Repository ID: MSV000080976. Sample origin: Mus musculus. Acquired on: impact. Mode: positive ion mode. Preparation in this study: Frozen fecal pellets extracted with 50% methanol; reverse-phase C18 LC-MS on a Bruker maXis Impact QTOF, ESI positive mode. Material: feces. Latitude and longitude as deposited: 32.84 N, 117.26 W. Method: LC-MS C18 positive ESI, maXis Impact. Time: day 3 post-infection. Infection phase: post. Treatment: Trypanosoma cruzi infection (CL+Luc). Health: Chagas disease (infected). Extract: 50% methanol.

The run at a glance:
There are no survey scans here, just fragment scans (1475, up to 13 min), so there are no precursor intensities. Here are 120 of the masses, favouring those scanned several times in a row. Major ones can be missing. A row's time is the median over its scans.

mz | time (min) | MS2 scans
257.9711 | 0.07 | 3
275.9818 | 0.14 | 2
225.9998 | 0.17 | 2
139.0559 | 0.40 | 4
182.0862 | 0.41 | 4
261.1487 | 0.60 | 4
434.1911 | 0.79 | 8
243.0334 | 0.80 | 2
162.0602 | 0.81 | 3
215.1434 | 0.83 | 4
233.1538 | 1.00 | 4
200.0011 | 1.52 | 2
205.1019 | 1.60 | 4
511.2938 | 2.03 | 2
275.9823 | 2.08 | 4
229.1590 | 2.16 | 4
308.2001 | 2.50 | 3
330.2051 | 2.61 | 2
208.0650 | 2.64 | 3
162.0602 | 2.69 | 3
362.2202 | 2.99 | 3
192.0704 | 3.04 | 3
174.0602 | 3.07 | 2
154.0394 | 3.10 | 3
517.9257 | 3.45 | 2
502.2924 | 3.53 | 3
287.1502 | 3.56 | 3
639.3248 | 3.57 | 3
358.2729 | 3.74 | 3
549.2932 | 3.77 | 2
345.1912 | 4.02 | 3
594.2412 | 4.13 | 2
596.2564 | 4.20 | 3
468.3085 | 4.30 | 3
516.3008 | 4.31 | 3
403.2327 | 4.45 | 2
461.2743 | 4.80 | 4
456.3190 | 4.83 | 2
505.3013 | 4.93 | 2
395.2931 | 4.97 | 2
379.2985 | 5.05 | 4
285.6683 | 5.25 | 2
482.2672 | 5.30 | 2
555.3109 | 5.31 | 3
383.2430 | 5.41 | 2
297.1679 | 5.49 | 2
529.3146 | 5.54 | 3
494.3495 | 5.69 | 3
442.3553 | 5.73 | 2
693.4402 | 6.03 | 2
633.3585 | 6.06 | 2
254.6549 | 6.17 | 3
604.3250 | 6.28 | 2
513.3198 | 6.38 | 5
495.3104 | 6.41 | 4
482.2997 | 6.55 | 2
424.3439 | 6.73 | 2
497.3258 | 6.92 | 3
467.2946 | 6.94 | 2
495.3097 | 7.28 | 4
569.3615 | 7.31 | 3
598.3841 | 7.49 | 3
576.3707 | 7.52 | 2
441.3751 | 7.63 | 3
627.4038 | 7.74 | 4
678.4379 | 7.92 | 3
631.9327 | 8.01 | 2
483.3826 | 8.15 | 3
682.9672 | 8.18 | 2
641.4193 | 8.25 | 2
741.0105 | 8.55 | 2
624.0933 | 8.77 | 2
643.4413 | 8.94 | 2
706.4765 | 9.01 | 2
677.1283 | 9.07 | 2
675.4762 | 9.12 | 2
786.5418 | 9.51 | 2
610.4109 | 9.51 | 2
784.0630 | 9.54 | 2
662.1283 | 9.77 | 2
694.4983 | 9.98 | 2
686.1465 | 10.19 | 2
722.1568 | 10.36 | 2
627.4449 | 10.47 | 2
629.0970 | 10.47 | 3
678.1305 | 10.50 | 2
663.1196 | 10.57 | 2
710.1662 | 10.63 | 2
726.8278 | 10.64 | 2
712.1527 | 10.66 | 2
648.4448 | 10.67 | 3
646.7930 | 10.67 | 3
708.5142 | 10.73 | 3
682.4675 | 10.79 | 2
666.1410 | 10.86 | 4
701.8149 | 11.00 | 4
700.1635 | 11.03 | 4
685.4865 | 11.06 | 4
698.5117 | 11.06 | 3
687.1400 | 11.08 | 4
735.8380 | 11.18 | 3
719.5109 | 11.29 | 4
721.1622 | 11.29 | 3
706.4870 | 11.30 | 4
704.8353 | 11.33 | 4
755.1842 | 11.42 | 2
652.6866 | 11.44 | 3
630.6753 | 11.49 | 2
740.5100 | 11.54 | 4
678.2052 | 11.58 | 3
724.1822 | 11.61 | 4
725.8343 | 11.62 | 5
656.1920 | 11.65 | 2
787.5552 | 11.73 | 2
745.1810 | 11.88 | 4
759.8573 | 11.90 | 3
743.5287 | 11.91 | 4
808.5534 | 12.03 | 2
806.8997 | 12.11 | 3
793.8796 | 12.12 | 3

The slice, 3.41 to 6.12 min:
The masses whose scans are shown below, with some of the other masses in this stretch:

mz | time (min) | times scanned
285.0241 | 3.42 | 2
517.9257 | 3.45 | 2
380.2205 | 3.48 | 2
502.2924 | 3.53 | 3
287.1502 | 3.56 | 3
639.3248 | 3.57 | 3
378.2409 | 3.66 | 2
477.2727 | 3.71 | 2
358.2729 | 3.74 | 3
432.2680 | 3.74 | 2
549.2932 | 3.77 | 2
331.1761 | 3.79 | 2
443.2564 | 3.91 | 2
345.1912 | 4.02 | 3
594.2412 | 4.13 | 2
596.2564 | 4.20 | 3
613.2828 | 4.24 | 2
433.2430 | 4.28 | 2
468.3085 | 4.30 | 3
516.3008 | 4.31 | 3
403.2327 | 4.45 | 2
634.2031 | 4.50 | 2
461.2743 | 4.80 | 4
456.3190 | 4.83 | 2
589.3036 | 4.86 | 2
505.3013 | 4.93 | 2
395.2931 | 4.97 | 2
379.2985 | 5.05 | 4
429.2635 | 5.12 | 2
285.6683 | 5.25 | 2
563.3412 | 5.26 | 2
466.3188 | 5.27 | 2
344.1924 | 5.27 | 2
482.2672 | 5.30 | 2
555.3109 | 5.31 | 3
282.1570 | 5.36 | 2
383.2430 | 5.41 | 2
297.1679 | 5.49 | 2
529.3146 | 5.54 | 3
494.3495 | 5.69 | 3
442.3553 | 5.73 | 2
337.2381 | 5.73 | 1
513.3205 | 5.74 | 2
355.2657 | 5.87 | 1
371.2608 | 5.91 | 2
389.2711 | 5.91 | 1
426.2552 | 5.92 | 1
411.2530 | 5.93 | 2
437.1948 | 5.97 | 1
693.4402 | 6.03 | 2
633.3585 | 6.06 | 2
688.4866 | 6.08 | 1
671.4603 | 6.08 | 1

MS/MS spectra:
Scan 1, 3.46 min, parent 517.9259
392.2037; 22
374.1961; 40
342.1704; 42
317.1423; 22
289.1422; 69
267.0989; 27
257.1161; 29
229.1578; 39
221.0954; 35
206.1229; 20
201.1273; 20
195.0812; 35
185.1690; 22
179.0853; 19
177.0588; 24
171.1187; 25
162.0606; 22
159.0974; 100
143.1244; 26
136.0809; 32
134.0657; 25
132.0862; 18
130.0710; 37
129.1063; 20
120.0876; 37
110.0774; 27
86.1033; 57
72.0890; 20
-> Fragments with one fitting formula: 171.1187 C13H15+. No confident formula. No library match.

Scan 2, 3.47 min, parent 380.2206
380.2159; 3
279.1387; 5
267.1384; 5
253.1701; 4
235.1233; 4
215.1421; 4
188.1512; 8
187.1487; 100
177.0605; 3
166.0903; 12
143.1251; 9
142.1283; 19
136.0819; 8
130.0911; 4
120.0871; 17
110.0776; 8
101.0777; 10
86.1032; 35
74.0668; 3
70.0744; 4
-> Ion C19H30N3O5+, likely [M+H]+ of C19H29N3O5; structure open. (p = 0.89).
Possible structures for C19H29N3O5 [M+H]+ (probability):
  12% Thr-Leu-Phe, CC(C)CC(NC(=O)C(N)C(C)O)C(=O)NC(Cc1ccccc1)C(=O)O
  11% Thr-Ile-Phe, CCC(C)C(NC(=O)C(N)C(C)O)C(=O)NC(Cc1ccccc1)C(=O)O
  77% none of these
Peak assignments:
  187.1487 = C14H19+
  215.1421 = C10H19N2O3+
  235.1233 = C16H15N2+
  253.1701 = C17H21N2+
  267.1384 = C18H19O2+
  380.2159 = precursor

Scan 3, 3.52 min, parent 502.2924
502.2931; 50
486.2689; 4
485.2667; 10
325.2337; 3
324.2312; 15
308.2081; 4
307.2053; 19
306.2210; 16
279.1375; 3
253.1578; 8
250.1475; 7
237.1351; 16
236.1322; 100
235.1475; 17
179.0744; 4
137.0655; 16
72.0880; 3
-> Best ion formula, uncertain: C27H40N3O6+. (p = 0.60).
Possible structures for C27H39N3O6 [M+H]+ (probability):
  9% COc1cc(CCC(=O)NCCCN(CCCCN)C(=O)CCc2ccc(O)c(OC)c2)ccc1O (in silico)
  4% COc1cc(CCC(=O)NCCCCNCCCNC(=O)CCc2ccc(O)c(OC)c2)ccc1O (in silico)
  87% none of these
Peak assignments:
  485.2667 = C27H37N2O6+
  502.2931 = precursor

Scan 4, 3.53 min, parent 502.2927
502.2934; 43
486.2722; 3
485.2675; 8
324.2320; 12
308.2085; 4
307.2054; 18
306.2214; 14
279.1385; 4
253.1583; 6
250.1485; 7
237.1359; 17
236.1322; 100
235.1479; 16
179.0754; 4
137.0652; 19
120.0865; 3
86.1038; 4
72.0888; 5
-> Best ion formula, uncertain: C27H40N3O6+. (p = 0.60).
Possible structures for C27H39N3O6 [M+H]+ (probability):
  9% COc1cc(CCC(=O)NCCCN(CCCCN)C(=O)CCc2ccc(O)c(OC)c2)ccc1O (in silico)
  4% COc1cc(CCC(=O)NCCCCNCCCNC(=O)CCc2ccc(O)c(OC)c2)ccc1O (in silico)
  87% none of these
Peak assignments:
  235.1479 = C18H19+
  279.1385 = C19H19O2+
  485.2675 = C27H37N2O6+

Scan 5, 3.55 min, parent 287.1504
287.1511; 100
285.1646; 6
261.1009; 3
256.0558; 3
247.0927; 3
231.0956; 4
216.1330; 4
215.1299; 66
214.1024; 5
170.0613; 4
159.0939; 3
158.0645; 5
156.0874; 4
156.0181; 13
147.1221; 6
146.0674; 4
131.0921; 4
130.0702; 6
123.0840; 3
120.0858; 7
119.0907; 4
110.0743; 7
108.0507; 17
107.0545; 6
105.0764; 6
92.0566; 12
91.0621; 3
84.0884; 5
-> Ion C12H24NaO6+, likely [M+Na]+ of C12H24O6; structure open. (p = 0.81). Likely class: Carboxylic acids and derivatives. This scan alone may not settle the call.
Possible structures for C12H24O6 [M+Na]+ (probability):
  39% 3-[2-[2-(2-propoxyethoxy)ethoxy]ethoxy]propanoic acid, CCCOCCOCCOCCOCCC(=O)O
  61% none of these
Peak assignments:
  215.1299 = C11H19O4+
  287.1511 = precursor

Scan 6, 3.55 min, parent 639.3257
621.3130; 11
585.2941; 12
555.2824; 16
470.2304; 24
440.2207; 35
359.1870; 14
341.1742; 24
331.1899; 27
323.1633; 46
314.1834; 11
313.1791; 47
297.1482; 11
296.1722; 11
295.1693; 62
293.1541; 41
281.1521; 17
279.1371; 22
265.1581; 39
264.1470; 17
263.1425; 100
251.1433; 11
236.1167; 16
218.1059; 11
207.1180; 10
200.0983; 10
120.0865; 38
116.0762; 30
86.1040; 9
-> Best ion formula, uncertain: C30H47N4O11+. (p = 0.64).
Possible structures for C30H46N4O11 [M+H]+ (probability):
  14% CC(C)CC(NC(=O)C(NCC(=O)C(O)C(O)C(O)CO)C(C)O)C(=O)NC(Cc1ccccc1)C(=O)N1CCCC1C(=O)O (in silico)
  86% none of these
Peak assignments:
  207.1180 = C16H15+
  251.1433 = C18H19O+
  281.1521 = C14H21N2O4+
  359.1870 = C21H27O5+
  585.2941 = C30H41N4O8+
  621.3130 = C30H45N4O10+

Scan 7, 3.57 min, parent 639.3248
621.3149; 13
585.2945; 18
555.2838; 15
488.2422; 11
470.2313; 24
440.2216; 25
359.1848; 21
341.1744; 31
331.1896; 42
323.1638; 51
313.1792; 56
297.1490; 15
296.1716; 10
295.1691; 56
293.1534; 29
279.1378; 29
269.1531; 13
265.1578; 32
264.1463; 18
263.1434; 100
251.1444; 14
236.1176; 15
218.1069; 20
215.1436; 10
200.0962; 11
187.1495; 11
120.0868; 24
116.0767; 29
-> Best ion formula, uncertain: C30H47N4O11+. (p = 0.64).
Possible structures for C30H46N4O11 [M+H]+ (probability):
  14% CC(C)CC(NC(=O)C(NCC(=O)C(O)C(O)C(O)CO)C(C)O)C(=O)NC(Cc1ccccc1)C(=O)N1CCCC1C(=O)O (in silico)
  86% none of these
Peak assignments:
  187.1495 = C14H19+
  215.1436 = C15H19O+
  251.1444 = C18H19O+
  263.1434 = C19H19O+
  488.2422 = C25H34N3O7+
  585.2945 = C30H41N4O8+
  621.3149 = C30H45N4O10+

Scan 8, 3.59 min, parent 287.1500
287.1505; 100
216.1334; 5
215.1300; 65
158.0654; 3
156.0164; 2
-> Ion C12H24NaO6+, likely [M+Na]+ of C12H24O6; structure open. This scan alone may not settle the call. (p = 0.76).
Possible structures for C12H24O6 [M+Na]+ (probability):
  35% 3-[2-[2-(2-propoxyethoxy)ethoxy]ethoxy]propanoic acid, CCCOCCOCCOCCOCCC(=O)O
  65% none of these
Peak assignments:
  215.1300 = C11H19O4+
  287.1505 = precursor

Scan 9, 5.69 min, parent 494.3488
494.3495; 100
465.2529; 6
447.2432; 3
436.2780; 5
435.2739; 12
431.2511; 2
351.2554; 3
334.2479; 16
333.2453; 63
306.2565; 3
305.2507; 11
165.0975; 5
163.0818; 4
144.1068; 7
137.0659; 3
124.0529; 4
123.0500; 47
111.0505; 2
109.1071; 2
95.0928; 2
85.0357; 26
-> Best ion formula, uncertain: C28H48NO6+. This scan alone may not settle the call.

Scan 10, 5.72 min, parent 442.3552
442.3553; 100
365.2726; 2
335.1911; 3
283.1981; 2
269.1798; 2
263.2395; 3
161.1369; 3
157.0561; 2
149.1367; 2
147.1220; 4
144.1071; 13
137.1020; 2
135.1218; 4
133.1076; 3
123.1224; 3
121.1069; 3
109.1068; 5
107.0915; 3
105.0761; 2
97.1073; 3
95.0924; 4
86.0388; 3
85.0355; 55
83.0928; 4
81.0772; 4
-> Best ion formula, uncertain: C25H48NO5+.

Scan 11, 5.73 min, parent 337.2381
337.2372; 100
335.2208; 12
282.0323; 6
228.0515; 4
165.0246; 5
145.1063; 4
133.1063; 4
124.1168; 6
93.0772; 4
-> Best ion formula, uncertain: C20H33O4+. This scan alone may not settle the call.

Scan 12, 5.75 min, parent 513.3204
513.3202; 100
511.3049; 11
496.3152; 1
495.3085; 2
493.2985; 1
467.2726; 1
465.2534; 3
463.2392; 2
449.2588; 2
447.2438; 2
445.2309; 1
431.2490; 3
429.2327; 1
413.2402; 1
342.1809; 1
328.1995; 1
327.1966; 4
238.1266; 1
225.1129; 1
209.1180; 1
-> Ion C29H46NaO6+, likely [M+Na]+ of C29H46O6; structure open.

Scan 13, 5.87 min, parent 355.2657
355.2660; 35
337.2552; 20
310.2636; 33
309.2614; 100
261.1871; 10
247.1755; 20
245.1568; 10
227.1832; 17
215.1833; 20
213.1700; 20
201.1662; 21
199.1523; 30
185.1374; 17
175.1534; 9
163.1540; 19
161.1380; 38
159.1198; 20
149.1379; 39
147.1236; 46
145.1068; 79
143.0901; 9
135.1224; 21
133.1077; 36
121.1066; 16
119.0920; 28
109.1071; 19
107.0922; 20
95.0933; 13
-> The ion is C24H35O2+. Much of the strong signal is not assigned to this ion.

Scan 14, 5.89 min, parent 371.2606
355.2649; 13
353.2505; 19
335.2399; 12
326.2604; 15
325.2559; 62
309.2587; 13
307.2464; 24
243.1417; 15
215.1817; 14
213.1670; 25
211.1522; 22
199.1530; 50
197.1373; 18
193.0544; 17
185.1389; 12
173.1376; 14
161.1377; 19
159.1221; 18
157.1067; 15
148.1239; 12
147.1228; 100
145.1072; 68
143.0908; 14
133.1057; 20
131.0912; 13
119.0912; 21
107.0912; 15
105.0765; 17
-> Best ion formula, uncertain: C24H35O3+. This scan alone may not settle the call. Much of the strong signal is not assigned to this ion.

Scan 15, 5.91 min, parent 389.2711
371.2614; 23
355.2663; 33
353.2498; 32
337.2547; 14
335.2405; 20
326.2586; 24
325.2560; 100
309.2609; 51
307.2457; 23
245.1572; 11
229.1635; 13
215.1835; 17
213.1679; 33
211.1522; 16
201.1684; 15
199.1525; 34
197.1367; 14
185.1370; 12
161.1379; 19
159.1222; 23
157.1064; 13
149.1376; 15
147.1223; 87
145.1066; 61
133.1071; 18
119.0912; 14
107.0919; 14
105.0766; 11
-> Best ion formula, uncertain: C24H37O4+. Another ion of the same compound would help confirm this. Much of the strong signal is not assigned to this ion.

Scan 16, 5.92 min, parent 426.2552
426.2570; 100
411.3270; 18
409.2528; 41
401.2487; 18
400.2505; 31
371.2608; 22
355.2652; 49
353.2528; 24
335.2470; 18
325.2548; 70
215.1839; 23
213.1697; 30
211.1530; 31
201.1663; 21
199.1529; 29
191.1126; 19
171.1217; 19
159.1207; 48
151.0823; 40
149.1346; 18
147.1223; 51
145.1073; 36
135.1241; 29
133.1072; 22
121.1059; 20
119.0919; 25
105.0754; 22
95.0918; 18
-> Fragments with one fitting formula: 149.1346 C11H17+. No confident formula. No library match.

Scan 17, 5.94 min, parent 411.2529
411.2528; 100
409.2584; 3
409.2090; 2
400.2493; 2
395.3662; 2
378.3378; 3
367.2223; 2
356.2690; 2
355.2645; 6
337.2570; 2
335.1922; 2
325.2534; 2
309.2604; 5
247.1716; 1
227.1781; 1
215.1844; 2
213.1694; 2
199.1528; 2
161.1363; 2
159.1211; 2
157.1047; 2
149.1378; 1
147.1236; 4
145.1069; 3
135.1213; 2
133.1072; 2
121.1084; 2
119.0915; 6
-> Best ion formula, uncertain: C24H36NaO4+. This scan alone may not settle the call.

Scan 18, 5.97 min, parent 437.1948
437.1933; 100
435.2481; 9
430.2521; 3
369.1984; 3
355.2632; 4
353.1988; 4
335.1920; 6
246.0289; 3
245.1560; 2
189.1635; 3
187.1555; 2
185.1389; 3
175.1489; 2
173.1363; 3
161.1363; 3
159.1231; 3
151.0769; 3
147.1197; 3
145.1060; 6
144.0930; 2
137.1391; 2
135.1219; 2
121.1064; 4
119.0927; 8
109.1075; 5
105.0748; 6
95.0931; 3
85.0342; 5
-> The ion is C24H30NaO6+. Another ion of the same compound would help confirm this.

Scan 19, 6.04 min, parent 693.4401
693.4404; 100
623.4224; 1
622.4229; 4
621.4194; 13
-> Ion C33H66NaO13+, likely [M+Na]+ of C33H66O13; structure open. Another ion of the same compound would help confirm this. (p = 0.82)

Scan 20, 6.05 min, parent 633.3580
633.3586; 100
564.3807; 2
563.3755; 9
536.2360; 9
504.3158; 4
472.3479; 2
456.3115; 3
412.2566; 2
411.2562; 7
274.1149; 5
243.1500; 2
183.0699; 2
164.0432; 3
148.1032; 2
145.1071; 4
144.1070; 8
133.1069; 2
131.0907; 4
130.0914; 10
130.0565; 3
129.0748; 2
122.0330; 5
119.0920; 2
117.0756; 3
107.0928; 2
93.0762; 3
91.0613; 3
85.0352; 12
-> Neutral losses: C5H7NO3 to 504.3158. No confident formula. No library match.

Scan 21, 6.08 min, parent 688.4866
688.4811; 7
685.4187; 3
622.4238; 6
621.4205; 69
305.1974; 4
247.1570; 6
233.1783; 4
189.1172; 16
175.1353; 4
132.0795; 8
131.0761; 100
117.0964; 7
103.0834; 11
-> Appears at about the same time as scan 19, and the two masses fit one molecule, C33H66O13, as [M+Na]+ there and [M+NH4]+ here. The ion is then C33H70NO13+.

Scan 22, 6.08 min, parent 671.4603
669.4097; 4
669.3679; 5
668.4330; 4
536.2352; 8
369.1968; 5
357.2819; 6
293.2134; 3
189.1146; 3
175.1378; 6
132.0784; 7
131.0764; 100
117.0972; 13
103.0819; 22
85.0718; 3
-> Comes out with scan 19, and together they fit one molecule, C33H66O13, as [M+Na]+ there and [M+H]+ here. The ion is then C33H67O13+.

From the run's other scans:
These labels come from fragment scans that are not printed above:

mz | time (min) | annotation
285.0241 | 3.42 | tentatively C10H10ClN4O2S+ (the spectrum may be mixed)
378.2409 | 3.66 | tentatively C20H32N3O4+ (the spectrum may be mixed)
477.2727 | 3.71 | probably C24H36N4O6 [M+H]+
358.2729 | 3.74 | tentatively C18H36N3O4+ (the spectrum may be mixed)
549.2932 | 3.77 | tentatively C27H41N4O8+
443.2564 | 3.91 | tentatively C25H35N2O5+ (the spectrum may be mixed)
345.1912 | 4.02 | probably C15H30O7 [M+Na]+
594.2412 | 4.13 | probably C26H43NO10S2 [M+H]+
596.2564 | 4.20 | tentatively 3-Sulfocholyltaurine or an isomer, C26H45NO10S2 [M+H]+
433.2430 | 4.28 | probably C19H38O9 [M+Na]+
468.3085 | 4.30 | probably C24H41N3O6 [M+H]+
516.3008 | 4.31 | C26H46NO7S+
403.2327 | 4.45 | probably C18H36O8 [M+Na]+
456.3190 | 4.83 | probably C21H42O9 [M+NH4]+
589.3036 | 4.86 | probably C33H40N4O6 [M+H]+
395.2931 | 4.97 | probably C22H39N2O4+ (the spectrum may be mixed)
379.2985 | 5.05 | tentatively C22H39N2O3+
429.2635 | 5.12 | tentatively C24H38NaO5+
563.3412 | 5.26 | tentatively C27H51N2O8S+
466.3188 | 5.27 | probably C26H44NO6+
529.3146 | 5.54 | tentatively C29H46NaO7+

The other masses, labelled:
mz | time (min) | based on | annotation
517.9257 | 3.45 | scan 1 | no label
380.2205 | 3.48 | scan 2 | probably C19H29N3O5 [M+H]+
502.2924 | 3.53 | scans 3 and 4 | tentatively C27H40N3O6+
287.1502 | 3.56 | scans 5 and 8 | probably C12H24O6 [M+Na]+
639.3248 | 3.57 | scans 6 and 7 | tentatively C30H47N4O11+
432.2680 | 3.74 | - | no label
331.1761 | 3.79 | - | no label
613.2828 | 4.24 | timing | probably [M+NH4]+ of the molecule that gives 596.2564 (tentatively 3-Sulfocholyltaurine or an isomer)
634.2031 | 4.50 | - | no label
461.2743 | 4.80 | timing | probably [M+Na]+ of the molecule that gives 456.3190 (C21H42O9)
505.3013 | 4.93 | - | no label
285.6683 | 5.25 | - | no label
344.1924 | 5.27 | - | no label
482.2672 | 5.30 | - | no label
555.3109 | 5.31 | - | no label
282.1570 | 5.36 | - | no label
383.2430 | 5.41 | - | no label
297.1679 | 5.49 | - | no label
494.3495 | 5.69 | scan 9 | tentatively C28H48NO6+
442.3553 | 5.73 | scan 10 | tentatively C25H48NO5+
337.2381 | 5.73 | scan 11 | tentatively C20H33O4+
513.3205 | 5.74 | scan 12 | probably C29H46O6 [M+Na]+
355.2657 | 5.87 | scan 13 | probably C24H35O2+ (the spectrum may be mixed)
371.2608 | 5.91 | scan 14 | tentatively C24H35O3+ (the spectrum may be mixed)
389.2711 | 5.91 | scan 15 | tentatively C24H37O4+ (the spectrum may be mixed)
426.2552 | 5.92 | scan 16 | no label
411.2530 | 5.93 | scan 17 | tentatively C24H36NaO4+
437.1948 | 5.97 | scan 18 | probably C24H30NaO6+
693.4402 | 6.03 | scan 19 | probably C33H66O13 [M+Na]+
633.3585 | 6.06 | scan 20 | no label
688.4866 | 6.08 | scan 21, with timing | probably [M+NH4]+ of the molecule that gives 693.4402 (C33H66O13)
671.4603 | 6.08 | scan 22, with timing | probably [M+H]+ of the molecule that gives 693.4402 (C33H66O13)

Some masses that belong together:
- At 4.20 min, 2 masses probably come from one molecule, tentatively 3-Sulfocholyltaurine or an isomer (C26H45NO10S2): 596.2564 [M+H]+ and 613.2828 [M+NH4]+.
- At 4.83 min, 2 masses probably come from one molecule, C21H42O9: 456.3190 [M+NH4]+ and 461.2743 [M+Na]+.
- At 6.03 min, 3 masses probably come from one molecule, C33H66O13: 693.4402 [M+Na]+, 671.4603 [M+H]+ and 688.4866 [M+NH4]+.